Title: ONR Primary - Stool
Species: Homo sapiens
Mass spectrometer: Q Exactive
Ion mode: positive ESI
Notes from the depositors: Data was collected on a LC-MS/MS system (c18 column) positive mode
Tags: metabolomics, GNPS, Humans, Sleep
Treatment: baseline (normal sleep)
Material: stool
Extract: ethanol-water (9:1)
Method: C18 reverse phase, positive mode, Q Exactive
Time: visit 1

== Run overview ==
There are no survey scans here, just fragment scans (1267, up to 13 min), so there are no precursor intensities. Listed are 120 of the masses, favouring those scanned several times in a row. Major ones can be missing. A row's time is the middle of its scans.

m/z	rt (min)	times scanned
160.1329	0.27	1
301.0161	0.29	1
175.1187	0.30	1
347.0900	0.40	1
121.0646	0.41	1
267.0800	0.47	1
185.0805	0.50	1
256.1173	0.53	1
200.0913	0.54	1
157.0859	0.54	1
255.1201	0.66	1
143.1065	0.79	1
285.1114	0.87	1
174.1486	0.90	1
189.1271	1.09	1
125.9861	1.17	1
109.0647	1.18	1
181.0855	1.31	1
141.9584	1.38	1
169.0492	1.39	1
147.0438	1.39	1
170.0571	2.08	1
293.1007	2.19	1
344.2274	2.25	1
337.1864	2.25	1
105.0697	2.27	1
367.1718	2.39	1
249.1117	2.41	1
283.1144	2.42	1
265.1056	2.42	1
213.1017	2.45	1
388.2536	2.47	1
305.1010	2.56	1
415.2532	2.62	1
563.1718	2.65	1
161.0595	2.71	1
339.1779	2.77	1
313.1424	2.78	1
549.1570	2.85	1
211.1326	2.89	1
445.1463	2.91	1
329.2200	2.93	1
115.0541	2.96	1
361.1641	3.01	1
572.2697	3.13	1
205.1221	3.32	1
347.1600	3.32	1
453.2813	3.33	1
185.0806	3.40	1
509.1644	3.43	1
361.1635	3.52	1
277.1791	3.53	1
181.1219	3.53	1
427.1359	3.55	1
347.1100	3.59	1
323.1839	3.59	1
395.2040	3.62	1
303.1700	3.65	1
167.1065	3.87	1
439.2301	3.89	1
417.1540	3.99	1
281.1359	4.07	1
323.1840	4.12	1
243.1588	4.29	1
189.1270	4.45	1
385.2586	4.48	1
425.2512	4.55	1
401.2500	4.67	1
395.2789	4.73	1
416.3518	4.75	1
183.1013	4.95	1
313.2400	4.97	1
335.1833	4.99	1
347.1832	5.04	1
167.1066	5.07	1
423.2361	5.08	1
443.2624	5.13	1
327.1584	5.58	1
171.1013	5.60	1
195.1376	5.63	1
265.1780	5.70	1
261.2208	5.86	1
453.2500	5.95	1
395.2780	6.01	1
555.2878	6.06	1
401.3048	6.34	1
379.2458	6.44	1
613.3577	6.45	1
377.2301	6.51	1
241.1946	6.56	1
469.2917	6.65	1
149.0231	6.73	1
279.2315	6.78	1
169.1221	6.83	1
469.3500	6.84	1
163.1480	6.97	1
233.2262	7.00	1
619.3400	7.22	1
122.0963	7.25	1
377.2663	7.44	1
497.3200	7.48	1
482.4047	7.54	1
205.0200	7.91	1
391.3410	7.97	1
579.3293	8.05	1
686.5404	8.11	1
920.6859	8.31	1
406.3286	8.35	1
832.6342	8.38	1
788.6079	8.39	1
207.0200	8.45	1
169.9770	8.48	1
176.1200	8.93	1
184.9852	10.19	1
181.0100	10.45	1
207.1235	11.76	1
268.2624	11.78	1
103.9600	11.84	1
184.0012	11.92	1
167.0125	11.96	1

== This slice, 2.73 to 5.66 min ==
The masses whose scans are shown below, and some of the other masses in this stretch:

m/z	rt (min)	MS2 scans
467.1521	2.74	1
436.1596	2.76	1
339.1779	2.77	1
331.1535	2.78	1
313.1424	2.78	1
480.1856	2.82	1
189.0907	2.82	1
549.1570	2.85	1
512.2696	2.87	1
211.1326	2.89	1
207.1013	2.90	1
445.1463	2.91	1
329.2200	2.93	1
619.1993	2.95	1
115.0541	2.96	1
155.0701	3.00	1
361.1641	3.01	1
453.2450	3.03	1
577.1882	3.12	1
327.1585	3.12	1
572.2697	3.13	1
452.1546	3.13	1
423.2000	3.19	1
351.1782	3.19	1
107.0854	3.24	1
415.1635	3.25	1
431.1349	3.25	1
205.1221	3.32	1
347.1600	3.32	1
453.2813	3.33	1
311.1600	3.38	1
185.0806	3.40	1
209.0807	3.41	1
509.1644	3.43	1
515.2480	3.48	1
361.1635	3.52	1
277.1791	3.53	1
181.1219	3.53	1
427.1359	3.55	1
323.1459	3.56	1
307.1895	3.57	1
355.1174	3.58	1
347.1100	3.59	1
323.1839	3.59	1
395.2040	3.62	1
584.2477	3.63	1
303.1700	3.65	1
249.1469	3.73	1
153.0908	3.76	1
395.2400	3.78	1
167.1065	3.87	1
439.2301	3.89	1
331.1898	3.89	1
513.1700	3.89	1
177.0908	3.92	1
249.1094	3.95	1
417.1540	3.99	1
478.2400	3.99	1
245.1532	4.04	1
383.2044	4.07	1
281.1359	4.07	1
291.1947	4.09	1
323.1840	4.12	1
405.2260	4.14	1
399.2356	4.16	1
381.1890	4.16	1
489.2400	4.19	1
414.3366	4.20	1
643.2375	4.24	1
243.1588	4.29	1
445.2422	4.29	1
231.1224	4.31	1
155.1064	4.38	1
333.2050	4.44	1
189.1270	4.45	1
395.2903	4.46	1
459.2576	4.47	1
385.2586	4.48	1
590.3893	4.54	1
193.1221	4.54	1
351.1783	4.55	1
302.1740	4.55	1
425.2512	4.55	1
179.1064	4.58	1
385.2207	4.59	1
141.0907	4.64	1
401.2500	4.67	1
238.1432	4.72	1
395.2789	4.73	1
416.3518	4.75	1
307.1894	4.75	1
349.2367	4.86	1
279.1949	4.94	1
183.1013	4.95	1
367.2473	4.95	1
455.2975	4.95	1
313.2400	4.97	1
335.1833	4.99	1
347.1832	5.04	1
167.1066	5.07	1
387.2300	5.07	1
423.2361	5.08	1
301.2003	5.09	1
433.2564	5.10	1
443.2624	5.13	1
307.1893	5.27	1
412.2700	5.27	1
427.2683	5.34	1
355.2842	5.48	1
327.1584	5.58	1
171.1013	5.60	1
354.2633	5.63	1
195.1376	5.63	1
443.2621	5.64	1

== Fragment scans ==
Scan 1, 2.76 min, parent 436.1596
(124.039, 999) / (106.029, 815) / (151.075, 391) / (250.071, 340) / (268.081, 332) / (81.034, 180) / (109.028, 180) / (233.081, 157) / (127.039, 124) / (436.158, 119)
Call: The ion is C21H26NO9+. Estimated probability 0.98.
Fragment ions: 81.034 C5H5O+ | 106.029 C6H4NO+ | 109.028 C6H5O2+ | 124.039 C6H6NO2+ | 127.039 C6H7O3+ | 151.075 C9H11O2+ | 233.081 C13H13O4+ | 250.071 C12H12NO5+ | 268.081 C12H14NO6+ | 436.158 C21H26NO9+ (precursor)

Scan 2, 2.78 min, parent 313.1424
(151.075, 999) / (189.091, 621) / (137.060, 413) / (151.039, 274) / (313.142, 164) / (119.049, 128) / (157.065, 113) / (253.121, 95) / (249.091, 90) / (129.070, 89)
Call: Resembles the [M+H-H2O]+ spectrum of 1-(4-hydroxy-3-methoxyphenyl)-6-methoxy-2,3-dimethyl-3,4-dihydro-1H-naphthalene-2,7-diol (COc1cc(C2c3cc(O)c(OC)cc3CC(C)C2(C)O)ccc1O, m/z 327.1591); the precursor differs by -CH2. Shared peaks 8, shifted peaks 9. That gives C19H21O4+. The link is tentative.
Fragment ions: 119.049 C8H7O+ | 129.070 C10H9+ | 137.060 C8H9O2+ | 151.075 C9H11O2+ | 157.065 C11H9O+ | 189.091 C12H13O2+ | 313.142 C19H21O4+ (precursor)

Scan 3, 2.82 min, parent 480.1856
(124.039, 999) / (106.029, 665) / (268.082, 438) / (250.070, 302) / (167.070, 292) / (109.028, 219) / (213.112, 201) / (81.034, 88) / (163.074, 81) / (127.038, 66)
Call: The ion is C23H30NO10+. Estimated probability 0.99.
Fragment ions: 81.034 C5H5O+ | 106.029 C6H4NO+ | 109.028 C6H5O2+ | 124.039 C6H6NO2+ | 127.038 C6H7O3+ | 167.070 C9H11O3+ | 213.112 C11H17O4+ | 250.070 C12H12NO5+ | 268.082 C12H14NO6+

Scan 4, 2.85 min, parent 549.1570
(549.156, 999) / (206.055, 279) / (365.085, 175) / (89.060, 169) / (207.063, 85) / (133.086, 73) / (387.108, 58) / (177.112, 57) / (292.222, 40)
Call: Ion C24H30NaO13+, likely [M+Na]+ of C24H30O13; structure open. Estimated probability 0.99. Class: Tannins.
Structure candidates for C24H30O13 [M+Na]+, most likely first: 0.16 COc1cc(C(=O)OCC2OC(Oc3c(OC)cc(CO)cc3OC)C(O)C(O)C2O)cc(OC)c1O (in silico) | 0.07 COc1cc(C(=O)OCC2OC(Oc3cc(OC)c(OC)c(OC)c3)C(O)C(O)C2O)cc(OC)c1O | 0.03 COc1cc(OC)c(OC2OC(COC(=O)c3cc(OC)c(O)c(OC)c3)C(O)C(O)C2O)c(OC)c1 (in silico) | 0.74 something else
Fragment ions: 89.060 C4H9O2+ | 133.086 C6H13O3+ | 177.112 C8H17O4+ | 206.055 C9H11NaO4+• | 207.063 C9H12NaO4+ | 365.085 C15H18NaO9+ | 387.108 C20H19O8+ | 549.156 C24H30NaO13+ (precursor)

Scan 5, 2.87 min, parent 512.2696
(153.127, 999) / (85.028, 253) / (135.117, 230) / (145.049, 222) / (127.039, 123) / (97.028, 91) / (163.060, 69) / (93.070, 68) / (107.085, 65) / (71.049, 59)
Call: Ion C22H42NO12+, likely [M+NH4]+ of C22H38O12; structure open. Estimated probability 0.99.
Fragment ions: 71.049 C4H7O+ | 85.028 C4H5O2+ | 93.070 C7H9+ | 97.028 C5H5O2+ | 107.085 C8H11+ | 127.039 C6H7O3+ | 135.117 C10H15+ | 145.049 C6H9O4+ | 153.127 C10H17O+ | 163.060 C6H11O5+

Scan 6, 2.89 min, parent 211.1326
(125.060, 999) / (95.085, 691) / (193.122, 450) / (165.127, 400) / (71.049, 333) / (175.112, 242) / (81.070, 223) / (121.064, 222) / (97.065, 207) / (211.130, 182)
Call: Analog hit: 2-(6-hydroxy-6-methyloctyl)-2H-furan-5-one | CCC(C)(O)CCCCCC1C=CC(=O)O1 | [M+H-H2O]+ | delta +1.9793 | +O -CH2. 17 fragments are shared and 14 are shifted. Ion formula C12H19O3+. The link is tentative.
Fragment ions: 71.049 C4H7O+ | 81.070 C6H9+ | 95.085 C7H11+ | 97.065 C6H9O+ | 121.064 C8H9O+ | 125.060 C7H9O2+ | 165.127 C11H17O+ | 175.112 C12H15O+ | 193.122 C12H17O2+

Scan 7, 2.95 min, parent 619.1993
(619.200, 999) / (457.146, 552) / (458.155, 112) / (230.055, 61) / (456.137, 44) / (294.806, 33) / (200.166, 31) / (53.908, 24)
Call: Ion C28H36NaO14+, likely [M+Na]+ of C28H36O14; structure open. Estimated probability 0.97.
Structure candidates for C28H36O14 [M+Na]+, most likely first: 0.16 COc1cc(C(=O)C2COC(c3cc(OC)c(OC4OC(CO)C(O)C(O)C4O)c(OC)c3)C2CO)cc(OC)c1O | 0.06 COc1cc(C=CCO)cc(OC)c1OC(CO)C(=O)c1cc(OC)c(OC2OC(CO)C(O)C(O)C2O)c(OC)c1 (in silico) | 0.78 something else
Fragment ions: 230.055 C11H11NaO4+• | 457.146 C22H26NaO9+ | 458.155 C22H27NaO9+• | 619.200 C28H36NaO14+ (precursor)

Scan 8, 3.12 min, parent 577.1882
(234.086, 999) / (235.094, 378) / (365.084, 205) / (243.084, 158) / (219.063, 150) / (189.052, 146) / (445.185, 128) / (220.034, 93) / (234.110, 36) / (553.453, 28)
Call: Ion C26H34NaO13+, likely [M+Na]+ of C26H34O13; structure open. Estimated probability 0.96.
Structure candidates for C26H34O13 [M+Na]+, most likely first: 0.20 COc1cc(C(=O)OCC2OC(Oc3c(OC)cc(CCCO)cc3OC)C(O)C(O)C2O)cc(OC)c1O (in silico) | 0.80 something else
Fragment ions: 189.052 C9H10NaO3+ | 219.063 C10H12NaO4+ | 234.086 C11H15NaO4+• | 235.094 C11H16NaO4+ | 243.084 C9H16NaO6+ | 365.084 C15H18NaO9+ | 445.185 C24H29O8+

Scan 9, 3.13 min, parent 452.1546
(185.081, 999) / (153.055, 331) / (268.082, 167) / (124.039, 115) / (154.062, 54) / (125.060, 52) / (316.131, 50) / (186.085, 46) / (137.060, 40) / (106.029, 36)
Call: Ion C21H26NO10+, likely [M+H]+ of C21H25NO10; structure open. Estimated probability 0.90.
Structure candidates for C21H25NO10 [M+H]+, most likely first: 0.22 COc1cc(OC2OC(COC(=O)c3cccnc3)C(O)C(O)C2O)cc(OC)c1OC (in silico) | 0.78 something else
Fragment ions: 124.039 C6H6NO2+ | 125.060 C7H9O2+ | 153.055 C8H9O3+ | 185.081 C9H13O4+ | 268.082 C12H14NO6+

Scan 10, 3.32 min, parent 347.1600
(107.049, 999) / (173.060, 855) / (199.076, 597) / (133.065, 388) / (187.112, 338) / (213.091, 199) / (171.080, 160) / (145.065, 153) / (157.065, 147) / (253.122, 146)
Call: Tentative composition C18H23N2O5+. Estimated probability 0.57.
Fragment ions: 107.049 C7H7O+ | 133.065 C9H9O+ | 145.065 C10H9O+ | 157.065 C11H9O+ | 171.080 C12H11O+ | 173.060 C11H9O2+ | 187.112 C13H15O+ | 199.076 C13H11O2+ | 213.091 C14H13O2+ | 253.122 C17H17O2+

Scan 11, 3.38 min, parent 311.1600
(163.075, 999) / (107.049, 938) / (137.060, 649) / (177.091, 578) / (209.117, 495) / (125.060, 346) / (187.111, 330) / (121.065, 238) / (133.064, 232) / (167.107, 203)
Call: By mass alone: 137.060 C8H9O2+, 125.060 C7H9O2+, 121.065 C8H9O+, 107.049 C7H7O+. Formula candidates: C15H23N2O5+ 0.44. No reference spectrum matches.

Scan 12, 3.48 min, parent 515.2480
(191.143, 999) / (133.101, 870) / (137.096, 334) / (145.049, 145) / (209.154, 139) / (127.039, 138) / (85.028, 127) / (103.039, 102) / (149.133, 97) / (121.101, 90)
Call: The ion is C25H39O11+. Estimated probability 1.00.
Fragment ions: 85.028 C4H5O2+ | 103.039 C4H7O3+ | 121.101 C9H13+ | 127.039 C6H7O3+ | 133.101 C10H13+ | 137.096 C9H13O+ | 145.049 C6H9O4+ | 149.133 C11H17+ | 191.143 C13H19O+ | 209.154 C13H21O2+

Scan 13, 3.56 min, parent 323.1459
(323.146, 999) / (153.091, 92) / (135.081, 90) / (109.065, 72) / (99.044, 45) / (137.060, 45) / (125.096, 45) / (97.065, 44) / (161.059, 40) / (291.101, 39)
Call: The ion is C15H24NaO6+. This ion alone may not settle the call. Estimated probability 0.96.
Fragment ions: 97.065 C6H9O+ | 99.044 C5H7O2+ | 109.065 C7H9O+ | 125.096 C8H13O+ | 135.081 C9H11O+ | 137.060 C8H9O2+ | 153.091 C9H13O2+ | 161.059 C10H9O2+ | 323.146 C15H24NaO6+ (precursor)

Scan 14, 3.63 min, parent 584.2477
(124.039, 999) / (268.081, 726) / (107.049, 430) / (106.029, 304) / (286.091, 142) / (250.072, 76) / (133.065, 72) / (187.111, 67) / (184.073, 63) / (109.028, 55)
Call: The ion is C31H38NO10+. Estimated probability 0.98.
Fragment ions: 106.029 C6H4NO+ | 107.049 C7H7O+ | 109.028 C6H5O2+ | 124.039 C6H6NO2+ | 133.065 C9H9O+ | 187.111 C13H15O+ | 250.072 C12H12NO5+ | 268.081 C12H14NO6+ | 286.091 C12H16NO7+

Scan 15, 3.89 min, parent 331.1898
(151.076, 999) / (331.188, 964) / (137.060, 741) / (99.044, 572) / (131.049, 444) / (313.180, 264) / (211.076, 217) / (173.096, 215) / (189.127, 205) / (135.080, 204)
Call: The ion is C20H27O4+. Estimated probability 1.00.
Fragment ions: 99.044 C5H7O2+ | 131.049 C9H7O+ | 135.080 C9H11O+ | 137.060 C8H9O2+ | 151.076 C9H11O2+ | 173.096 C12H13O+ | 189.127 C13H17O+ | 313.180 C20H25O3+ | 331.188 C20H27O4+ (precursor)

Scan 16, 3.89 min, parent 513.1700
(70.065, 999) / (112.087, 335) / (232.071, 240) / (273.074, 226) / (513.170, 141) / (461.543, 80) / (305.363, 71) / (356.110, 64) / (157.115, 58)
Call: By mass alone: 112.087 C5H10N3+, 70.065 C4H8N+. No formula scored well. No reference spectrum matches.

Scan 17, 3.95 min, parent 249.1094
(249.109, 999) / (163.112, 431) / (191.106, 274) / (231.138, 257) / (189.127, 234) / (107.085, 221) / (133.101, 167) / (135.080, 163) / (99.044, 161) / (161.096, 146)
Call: The ion is C12H18NaO4+. This ion alone may not settle the call. Estimated probability 0.98.
Fragment ions: 99.044 C5H7O2+ | 107.085 C8H11+ | 133.101 C10H13+ | 135.080 C9H11O+ | 161.096 C11H13O+ | 163.112 C11H15O+ | 191.106 C12H15O2+ | 249.109 C12H18NaO4+ (precursor)

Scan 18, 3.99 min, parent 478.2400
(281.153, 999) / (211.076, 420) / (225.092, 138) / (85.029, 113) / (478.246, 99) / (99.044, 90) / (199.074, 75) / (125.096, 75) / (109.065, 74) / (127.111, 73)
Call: By mass alone: 127.111 C8H15O+, 125.096 C8H13O+, 109.065 C7H9O+, 99.044 C5H7O2+, 85.029 C4H5O2+. No formula scored well. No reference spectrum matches.

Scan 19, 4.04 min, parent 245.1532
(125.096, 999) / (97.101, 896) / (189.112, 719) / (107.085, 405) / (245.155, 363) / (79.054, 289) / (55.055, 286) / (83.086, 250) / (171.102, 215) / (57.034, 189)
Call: The ion is C16H21O2+. Estimated probability 0.99.
Fragment ions: 55.055 C4H7+ | 57.034 C3H5O+ | 79.054 C6H7+ | 83.086 C6H11+ | 97.101 C7H13+ | 107.085 C8H11+ | 125.096 C8H13O+ | 245.155 C16H21O2+ (precursor)

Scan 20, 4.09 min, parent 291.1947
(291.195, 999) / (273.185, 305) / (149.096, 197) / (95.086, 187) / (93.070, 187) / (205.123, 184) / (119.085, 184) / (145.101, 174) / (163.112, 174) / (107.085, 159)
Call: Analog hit: Isopetasol | CC(C)=C1CC2(C)C(=CC1=O)CCC(O)C2C | [M+H]+ | delta +56.0262 | +C3H4O. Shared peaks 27, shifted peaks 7. So [M+H]+ of C18H26O3. The link is tentative.
Fragment ions: 93.070 C7H9+ | 95.086 C7H11+ | 107.085 C8H11+ | 119.085 C9H11+ | 145.101 C11H13+ | 149.096 C10H13O+ | 163.112 C11H15O+ | 273.185 C18H25O2+ | 291.195 C18H27O3+ (precursor)

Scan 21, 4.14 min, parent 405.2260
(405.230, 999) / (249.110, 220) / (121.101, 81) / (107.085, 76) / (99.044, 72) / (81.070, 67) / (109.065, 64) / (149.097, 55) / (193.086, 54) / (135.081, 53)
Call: By mass alone: 149.097 C10H13O+, 121.101 C9H13+, 109.065 C7H9O+, 107.085 C8H11+, 99.044 C5H7O2+, 81.070 C6H9+. No formula scored well. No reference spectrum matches.

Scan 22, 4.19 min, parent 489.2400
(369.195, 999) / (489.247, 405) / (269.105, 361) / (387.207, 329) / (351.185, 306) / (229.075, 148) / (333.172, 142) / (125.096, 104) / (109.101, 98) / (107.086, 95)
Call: By mass alone: 125.096 C8H13O+, 109.101 C8H13+, 107.086 C8H11+. No formula scored well. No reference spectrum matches.

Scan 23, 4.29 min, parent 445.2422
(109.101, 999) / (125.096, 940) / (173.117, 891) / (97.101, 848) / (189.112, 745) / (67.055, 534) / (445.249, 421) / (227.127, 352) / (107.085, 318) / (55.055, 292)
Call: Ion C22H37O9+, likely [M+H]+ of C22H36O9; structure open. Estimated probability 0.72.
Fragment ions: 55.055 C4H7+ | 67.055 C5H7+ | 97.101 C7H13+ | 107.085 C8H11+ | 109.101 C8H13+ | 125.096 C8H13O+ | 173.117 C9H17O3+ | 189.112 C9H17O4+ | 227.127 C12H19O4+

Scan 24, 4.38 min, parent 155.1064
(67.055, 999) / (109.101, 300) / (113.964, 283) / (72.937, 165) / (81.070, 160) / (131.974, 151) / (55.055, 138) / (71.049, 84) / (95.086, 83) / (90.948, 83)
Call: The ion is C9H15O2+. Estimated probability 1.00.
Fragment ions: 55.055 C4H7+ | 67.055 C5H7+ | 71.049 C4H7O+ | 81.070 C6H9+ | 95.086 C7H11+ | 109.101 C8H13+

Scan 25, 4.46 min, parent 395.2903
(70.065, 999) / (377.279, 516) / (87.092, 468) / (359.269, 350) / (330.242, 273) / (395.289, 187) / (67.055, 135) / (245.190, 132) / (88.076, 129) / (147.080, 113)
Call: Ion C22H39N2O4+, likely [M+H]+ of C22H38N2O4; structure open. Estimated probability 0.82.
Fragment ions: 67.055 C5H7+ | 70.065 C4H8N+ | 87.092 C4H11N2+ | 88.076 C4H10NO+ | 147.080 C10H11O+ | 245.190 C17H25O+ | 330.242 C21H32NO2+ | 359.269 C22H35N2O2+ | 377.279 C22H37N2O3+ | 395.289 C22H39N2O4+ (precursor)

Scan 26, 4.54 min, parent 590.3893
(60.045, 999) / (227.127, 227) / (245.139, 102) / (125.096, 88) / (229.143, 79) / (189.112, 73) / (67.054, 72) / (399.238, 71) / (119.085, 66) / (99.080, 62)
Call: By mass alone: 125.096 C8H13O+, 99.080 C6H11O+, 67.054 C5H7+, 60.045 C2H6NO+. No formula scored well. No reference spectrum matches.

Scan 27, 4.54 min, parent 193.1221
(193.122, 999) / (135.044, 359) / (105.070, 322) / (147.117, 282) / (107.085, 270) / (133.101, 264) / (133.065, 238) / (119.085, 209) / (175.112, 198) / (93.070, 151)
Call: [M+H-H2O]+ of C12H18O3; a weak lead is Jasmonic acid, CCC=CCC1C(=O)CCC1CC(=O)O or something close to it. Estimated probability 0.64.
Structure candidates for C12H18O3 [M+H-H2O]+, most likely first: 0.19 Jasmonic acid, CCC=CCC1C(=O)CCC1CC(=O)O | 0.81 something else
Fragment ions: 93.070 C7H9+ | 105.070 C8H9+ | 107.085 C8H11+ | 119.085 C9H11+ | 133.065 C9H9O+ | 133.101 C10H13+ | 135.044 C8H7O2+ | 147.117 C11H15+ | 175.112 C12H15O+ | 193.122 C12H17O2+ (precursor)

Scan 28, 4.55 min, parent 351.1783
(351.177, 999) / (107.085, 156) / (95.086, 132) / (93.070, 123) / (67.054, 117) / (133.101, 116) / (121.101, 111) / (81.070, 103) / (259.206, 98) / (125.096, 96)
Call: Best formula C17H28O6 as [M+Na]+; not identified further.
Fragment ions: 67.054 C5H7+ | 81.070 C6H9+ | 93.070 C7H9+ | 95.086 C7H11+ | 107.085 C8H11+ | 121.101 C9H13+ | 125.096 C8H13O+ | 133.101 C10H13+ | 351.177 C17H28NaO6+ (precursor)

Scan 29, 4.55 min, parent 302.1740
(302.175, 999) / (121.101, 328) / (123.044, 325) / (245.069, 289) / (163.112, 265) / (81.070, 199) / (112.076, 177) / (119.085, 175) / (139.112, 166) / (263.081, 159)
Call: Tentative composition C18H24NO3+. A better scan would help confirm this. Estimated probability 0.73.
Fragment ions: 81.070 C6H9+ | 112.076 C6H10NO+ | 119.085 C9H11+ | 121.101 C9H13+ | 123.044 C7H7O2+ | 139.112 C9H15O+ | 163.112 C11H15O+ | 302.175 C18H24NO3+ (precursor)

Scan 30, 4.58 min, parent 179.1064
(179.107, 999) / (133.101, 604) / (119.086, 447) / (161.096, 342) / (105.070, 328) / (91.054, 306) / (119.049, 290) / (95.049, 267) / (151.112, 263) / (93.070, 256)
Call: Level 3: C11H14O2 | [M+H]+ | C=CCc1cc(OC)c(O)cc1C or isomer.
Fragment ions: 91.054 C7H7+ | 93.070 C7H9+ | 95.049 C6H7O+ | 105.070 C8H9+ | 119.086 C9H11+ | 133.101 C10H13+ | 151.112 C10H15O+ | 161.096 C11H13O+ | 179.107 C11H15O2+ (precursor)

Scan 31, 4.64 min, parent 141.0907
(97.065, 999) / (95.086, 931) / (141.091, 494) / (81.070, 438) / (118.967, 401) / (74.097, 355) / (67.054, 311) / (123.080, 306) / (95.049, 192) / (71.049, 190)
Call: Ion C8H13O2+, likely [M+H]+ of C8H12O2; structure open. Estimated probability 0.72.
Fragment ions: 67.054 C5H7+ | 71.049 C4H7O+ | 81.070 C6H9+ | 95.049 C6H7O+ | 95.086 C7H11+ | 97.065 C6H9O+ | 123.080 C8H11O+ | 141.091 C8H13O2+ (precursor)

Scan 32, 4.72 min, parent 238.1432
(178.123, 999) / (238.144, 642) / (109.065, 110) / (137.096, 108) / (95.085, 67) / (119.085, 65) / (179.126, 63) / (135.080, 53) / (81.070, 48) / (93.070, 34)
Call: The ion is C13H20NO3+. Estimated probability 1.00.
Fragment ions: 81.070 C6H9+ | 95.085 C7H11+ | 109.065 C7H9O+ | 119.085 C9H11+ | 135.080 C9H11O+ | 137.096 C9H13O+ | 178.123 C11H16NO+ | 238.144 C13H20NO3+ (precursor)

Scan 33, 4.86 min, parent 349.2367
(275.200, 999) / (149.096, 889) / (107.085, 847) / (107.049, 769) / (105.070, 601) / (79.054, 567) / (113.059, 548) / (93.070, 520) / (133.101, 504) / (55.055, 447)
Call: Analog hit: FA 18:4;O | [M+H]+ | delta +56.0262 | +C3H4O. 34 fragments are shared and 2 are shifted. Formula C21H32O4, [M+H]+. The link is tentative.
Fragment ions: 55.055 C4H7+ | 79.054 C6H7+ | 93.070 C7H9+ | 105.070 C8H9+ | 107.049 C7H7O+ | 107.085 C8H11+ | 133.101 C10H13+ | 149.096 C10H13O+ | 275.200 C18H27O2+

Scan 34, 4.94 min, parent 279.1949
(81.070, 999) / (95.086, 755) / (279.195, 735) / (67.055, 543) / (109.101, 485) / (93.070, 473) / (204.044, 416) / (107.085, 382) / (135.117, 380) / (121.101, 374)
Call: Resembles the [M+H-H2O]+ spectrum of FA 17:2;O (m/z 265.2162); the precursor differs by +O -H2. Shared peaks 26, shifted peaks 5. That gives C17H27O3+. The scaffold is a hypothesis.
Fragment ions: 67.055 C5H7+ | 81.070 C6H9+ | 93.070 C7H9+ | 95.086 C7H11+ | 107.085 C8H11+ | 109.101 C8H13+ | 121.101 C9H13+ | 135.117 C10H15+ | 279.195 C17H27O3+ (precursor)

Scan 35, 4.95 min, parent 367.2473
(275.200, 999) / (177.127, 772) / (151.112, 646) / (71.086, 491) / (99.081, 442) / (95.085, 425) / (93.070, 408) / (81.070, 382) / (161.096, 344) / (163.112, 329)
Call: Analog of MG 18:3; mass difference +13.9793, +O -H2. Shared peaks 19, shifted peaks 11. Formula C21H34O5, [M+H]+. Treat the relationship as a lead only.
Fragment ions: 81.070 C6H9+ | 93.070 C7H9+ | 95.085 C7H11+ | 99.081 C6H11O+ | 151.112 C10H15O+ | 161.096 C11H13O+ | 163.112 C11H15O+ | 177.127 C12H17O+ | 275.200 C18H27O2+

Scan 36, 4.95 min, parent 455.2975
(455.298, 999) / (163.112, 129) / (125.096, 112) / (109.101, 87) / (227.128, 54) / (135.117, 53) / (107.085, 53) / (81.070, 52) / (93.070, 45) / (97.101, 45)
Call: By mass alone: 163.112 C11H15O+, 135.117 C10H15+, 125.096 C8H13O+, 109.101 C8H13+, 107.085 C8H11+, 97.101 C7H13+, 93.070 C7H9+, 81.070 C6H9+. No formula scored well. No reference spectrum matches.

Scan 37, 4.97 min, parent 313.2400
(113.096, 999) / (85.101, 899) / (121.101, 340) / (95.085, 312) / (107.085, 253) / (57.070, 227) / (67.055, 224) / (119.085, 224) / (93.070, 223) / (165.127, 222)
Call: By mass alone: 121.101 C9H13+, 113.096 C7H13O+, 107.085 C8H11+, 95.085 C7H11+, 93.070 C7H9+, 85.101 C6H13+, 67.055 C5H7+, 57.070 C4H9+. No formula scored well. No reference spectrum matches.

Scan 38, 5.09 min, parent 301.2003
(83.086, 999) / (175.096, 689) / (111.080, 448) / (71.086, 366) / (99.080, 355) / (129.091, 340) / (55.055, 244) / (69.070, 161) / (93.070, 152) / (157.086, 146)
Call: Tentative composition C16H29O5+. This ion alone may not settle the call. Estimated probability 0.82.
Fragment ions: 55.055 C4H7+ | 69.070 C5H9+ | 71.086 C5H11+ | 83.086 C6H11+ | 93.070 C7H9+ | 99.080 C6H11O+ | 111.080 C7H11O+ | 129.091 C7H13O2+ | 157.086 C8H13O3+ | 175.096 C8H15O4+

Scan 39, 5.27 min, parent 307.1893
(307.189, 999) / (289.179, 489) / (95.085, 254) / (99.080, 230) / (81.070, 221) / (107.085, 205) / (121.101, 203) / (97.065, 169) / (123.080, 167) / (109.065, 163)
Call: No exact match. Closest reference: FA 18:3;O2 ([M+H-H2O]+ 293.2111), shifted by +13.9793 (+O -H2). (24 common, 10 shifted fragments) That gives C18H27O4+. Treat the relationship as a lead only.
Fragment ions: 81.070 C6H9+ | 95.085 C7H11+ | 97.065 C6H9O+ | 99.080 C6H11O+ | 107.085 C8H11+ | 109.065 C7H9O+ | 121.101 C9H13+ | 123.080 C8H11O+ | 289.179 C18H25O3+ | 307.189 C18H27O4+ (precursor)

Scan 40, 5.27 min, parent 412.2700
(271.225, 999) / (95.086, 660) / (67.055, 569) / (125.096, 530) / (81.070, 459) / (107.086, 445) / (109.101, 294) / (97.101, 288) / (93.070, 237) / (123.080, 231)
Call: By mass alone: 125.096 C8H13O+, 123.080 C8H11O+, 109.101 C8H13+, 107.086 C8H11+, 97.101 C7H13+, 95.086 C7H11+, 93.070 C7H9+, 81.070 C6H9+, 67.055 C5H7+. No formula scored well. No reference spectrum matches.

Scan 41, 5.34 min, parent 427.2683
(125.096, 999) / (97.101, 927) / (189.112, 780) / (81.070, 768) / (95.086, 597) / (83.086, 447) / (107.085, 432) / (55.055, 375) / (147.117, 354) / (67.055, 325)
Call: Tentative composition C23H39O7+. Estimated probability 0.81.
Fragment ions: 55.055 C4H7+ | 67.055 C5H7+ | 81.070 C6H9+ | 83.086 C6H11+ | 95.086 C7H11+ | 97.101 C7H13+ | 107.085 C8H11+ | 125.096 C8H13O+ | 147.117 C11H15+ | 189.112 C9H17O4+

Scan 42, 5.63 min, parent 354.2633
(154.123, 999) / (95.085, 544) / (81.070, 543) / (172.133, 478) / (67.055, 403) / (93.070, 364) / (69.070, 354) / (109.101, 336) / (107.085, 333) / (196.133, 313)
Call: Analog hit: FA 18:1;O2 | [M+H-H2O]+ | delta +57.0215 | +C2H3NO. 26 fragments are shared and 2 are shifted. Ion formula C20H36NO4+. The link is tentative.
Fragment ions: 67.055 C5H7+ | 69.070 C5H9+ | 81.070 C6H9+ | 93.070 C7H9+ | 95.085 C7H11+ | 107.085 C8H11+ | 109.101 C8H13+ | 154.123 C9H16NO+ | 196.133 C11H18NO2+

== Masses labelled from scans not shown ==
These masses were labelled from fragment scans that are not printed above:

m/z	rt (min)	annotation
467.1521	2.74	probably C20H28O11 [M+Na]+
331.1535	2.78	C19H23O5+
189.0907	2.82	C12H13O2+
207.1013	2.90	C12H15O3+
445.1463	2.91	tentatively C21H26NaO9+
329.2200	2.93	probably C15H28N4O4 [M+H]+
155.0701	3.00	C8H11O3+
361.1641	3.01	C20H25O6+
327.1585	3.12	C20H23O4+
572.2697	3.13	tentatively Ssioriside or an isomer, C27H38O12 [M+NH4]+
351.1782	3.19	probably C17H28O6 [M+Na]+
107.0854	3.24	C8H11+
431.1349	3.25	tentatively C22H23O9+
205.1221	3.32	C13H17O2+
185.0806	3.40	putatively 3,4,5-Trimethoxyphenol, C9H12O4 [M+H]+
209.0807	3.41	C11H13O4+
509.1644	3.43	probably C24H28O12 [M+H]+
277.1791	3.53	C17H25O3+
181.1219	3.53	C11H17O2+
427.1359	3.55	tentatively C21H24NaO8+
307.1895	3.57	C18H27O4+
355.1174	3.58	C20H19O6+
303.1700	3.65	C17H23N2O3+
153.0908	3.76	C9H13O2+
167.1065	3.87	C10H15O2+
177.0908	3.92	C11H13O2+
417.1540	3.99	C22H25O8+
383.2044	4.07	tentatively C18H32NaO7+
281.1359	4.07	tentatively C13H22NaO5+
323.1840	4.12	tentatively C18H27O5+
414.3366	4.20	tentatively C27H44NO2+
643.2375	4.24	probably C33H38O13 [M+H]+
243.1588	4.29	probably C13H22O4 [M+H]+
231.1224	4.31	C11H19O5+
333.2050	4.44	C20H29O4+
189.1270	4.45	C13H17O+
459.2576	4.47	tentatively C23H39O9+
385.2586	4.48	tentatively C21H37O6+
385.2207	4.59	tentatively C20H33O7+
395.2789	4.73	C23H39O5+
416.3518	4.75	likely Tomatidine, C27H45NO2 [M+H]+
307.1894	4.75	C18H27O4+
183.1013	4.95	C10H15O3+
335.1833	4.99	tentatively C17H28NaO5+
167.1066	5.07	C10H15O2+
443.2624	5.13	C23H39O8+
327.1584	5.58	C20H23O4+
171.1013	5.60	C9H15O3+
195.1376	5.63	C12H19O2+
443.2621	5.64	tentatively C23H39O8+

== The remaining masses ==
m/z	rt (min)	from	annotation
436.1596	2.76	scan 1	C21H26NO9+
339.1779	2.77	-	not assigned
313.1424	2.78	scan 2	C19H21O4+
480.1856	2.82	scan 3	C23H30NO10+
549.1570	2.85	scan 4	probably C24H30O13 [M+Na]+
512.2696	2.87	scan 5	probably C22H38O12 [M+NH4]+
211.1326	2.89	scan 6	C12H19O3+
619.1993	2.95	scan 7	probably C28H36O14 [M+Na]+
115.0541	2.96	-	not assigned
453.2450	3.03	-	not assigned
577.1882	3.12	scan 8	probably C26H34O13 [M+Na]+
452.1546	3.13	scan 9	probably C21H25NO10 [M+H]+
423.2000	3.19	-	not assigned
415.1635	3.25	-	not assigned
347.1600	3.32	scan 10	tentatively C18H23N2O5+
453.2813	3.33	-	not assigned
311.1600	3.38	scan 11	not assigned
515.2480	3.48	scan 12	C25H39O11+
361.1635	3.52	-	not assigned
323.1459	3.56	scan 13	probably C15H24NaO6+
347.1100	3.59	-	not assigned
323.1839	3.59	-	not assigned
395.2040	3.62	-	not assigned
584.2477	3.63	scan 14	C31H38NO10+
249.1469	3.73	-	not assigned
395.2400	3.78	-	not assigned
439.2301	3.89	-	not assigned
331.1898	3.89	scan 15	C20H27O4+
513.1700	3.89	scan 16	not assigned
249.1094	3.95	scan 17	probably C12H18NaO4+
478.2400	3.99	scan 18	not assigned
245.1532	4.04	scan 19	C16H21O2+
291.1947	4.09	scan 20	probably C18H26O3 [M+H]+
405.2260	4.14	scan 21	not assigned
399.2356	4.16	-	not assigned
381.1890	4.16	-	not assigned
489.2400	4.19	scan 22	not assigned
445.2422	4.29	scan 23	probably C22H36O9 [M+H]+
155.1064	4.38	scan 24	C9H15O2+
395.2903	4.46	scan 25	probably C22H38N2O4 [M+H]+
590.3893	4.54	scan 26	not assigned
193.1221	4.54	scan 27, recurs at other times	tentatively Jasmonic acid or an isomer, C12H18O3 [M+H-H2O]+ (perhaps background, or a peak's tail)
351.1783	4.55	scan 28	probably C17H28O6 [M+Na]+
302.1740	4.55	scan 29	tentatively C18H24NO3+
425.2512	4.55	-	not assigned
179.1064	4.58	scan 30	tentatively C=CCc1cc(OC)c(O)cc1C or an isomer, C11H14O2 [M+H]+
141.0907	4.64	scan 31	probably C8H12O2 [M+H]+
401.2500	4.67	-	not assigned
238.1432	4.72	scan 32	C13H20NO3+
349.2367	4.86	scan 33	probably C21H32O4 [M+H]+
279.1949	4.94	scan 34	C17H27O3+
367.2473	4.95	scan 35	probably C21H34O5 [M+H]+
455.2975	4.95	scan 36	not assigned
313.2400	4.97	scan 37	not assigned
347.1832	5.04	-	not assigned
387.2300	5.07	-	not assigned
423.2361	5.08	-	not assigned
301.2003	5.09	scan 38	tentatively C16H29O5+
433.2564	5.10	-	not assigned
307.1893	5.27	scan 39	C18H27O4+
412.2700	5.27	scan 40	not assigned
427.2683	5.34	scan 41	tentatively C23H39O7+
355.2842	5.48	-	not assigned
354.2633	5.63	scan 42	C20H36NO4+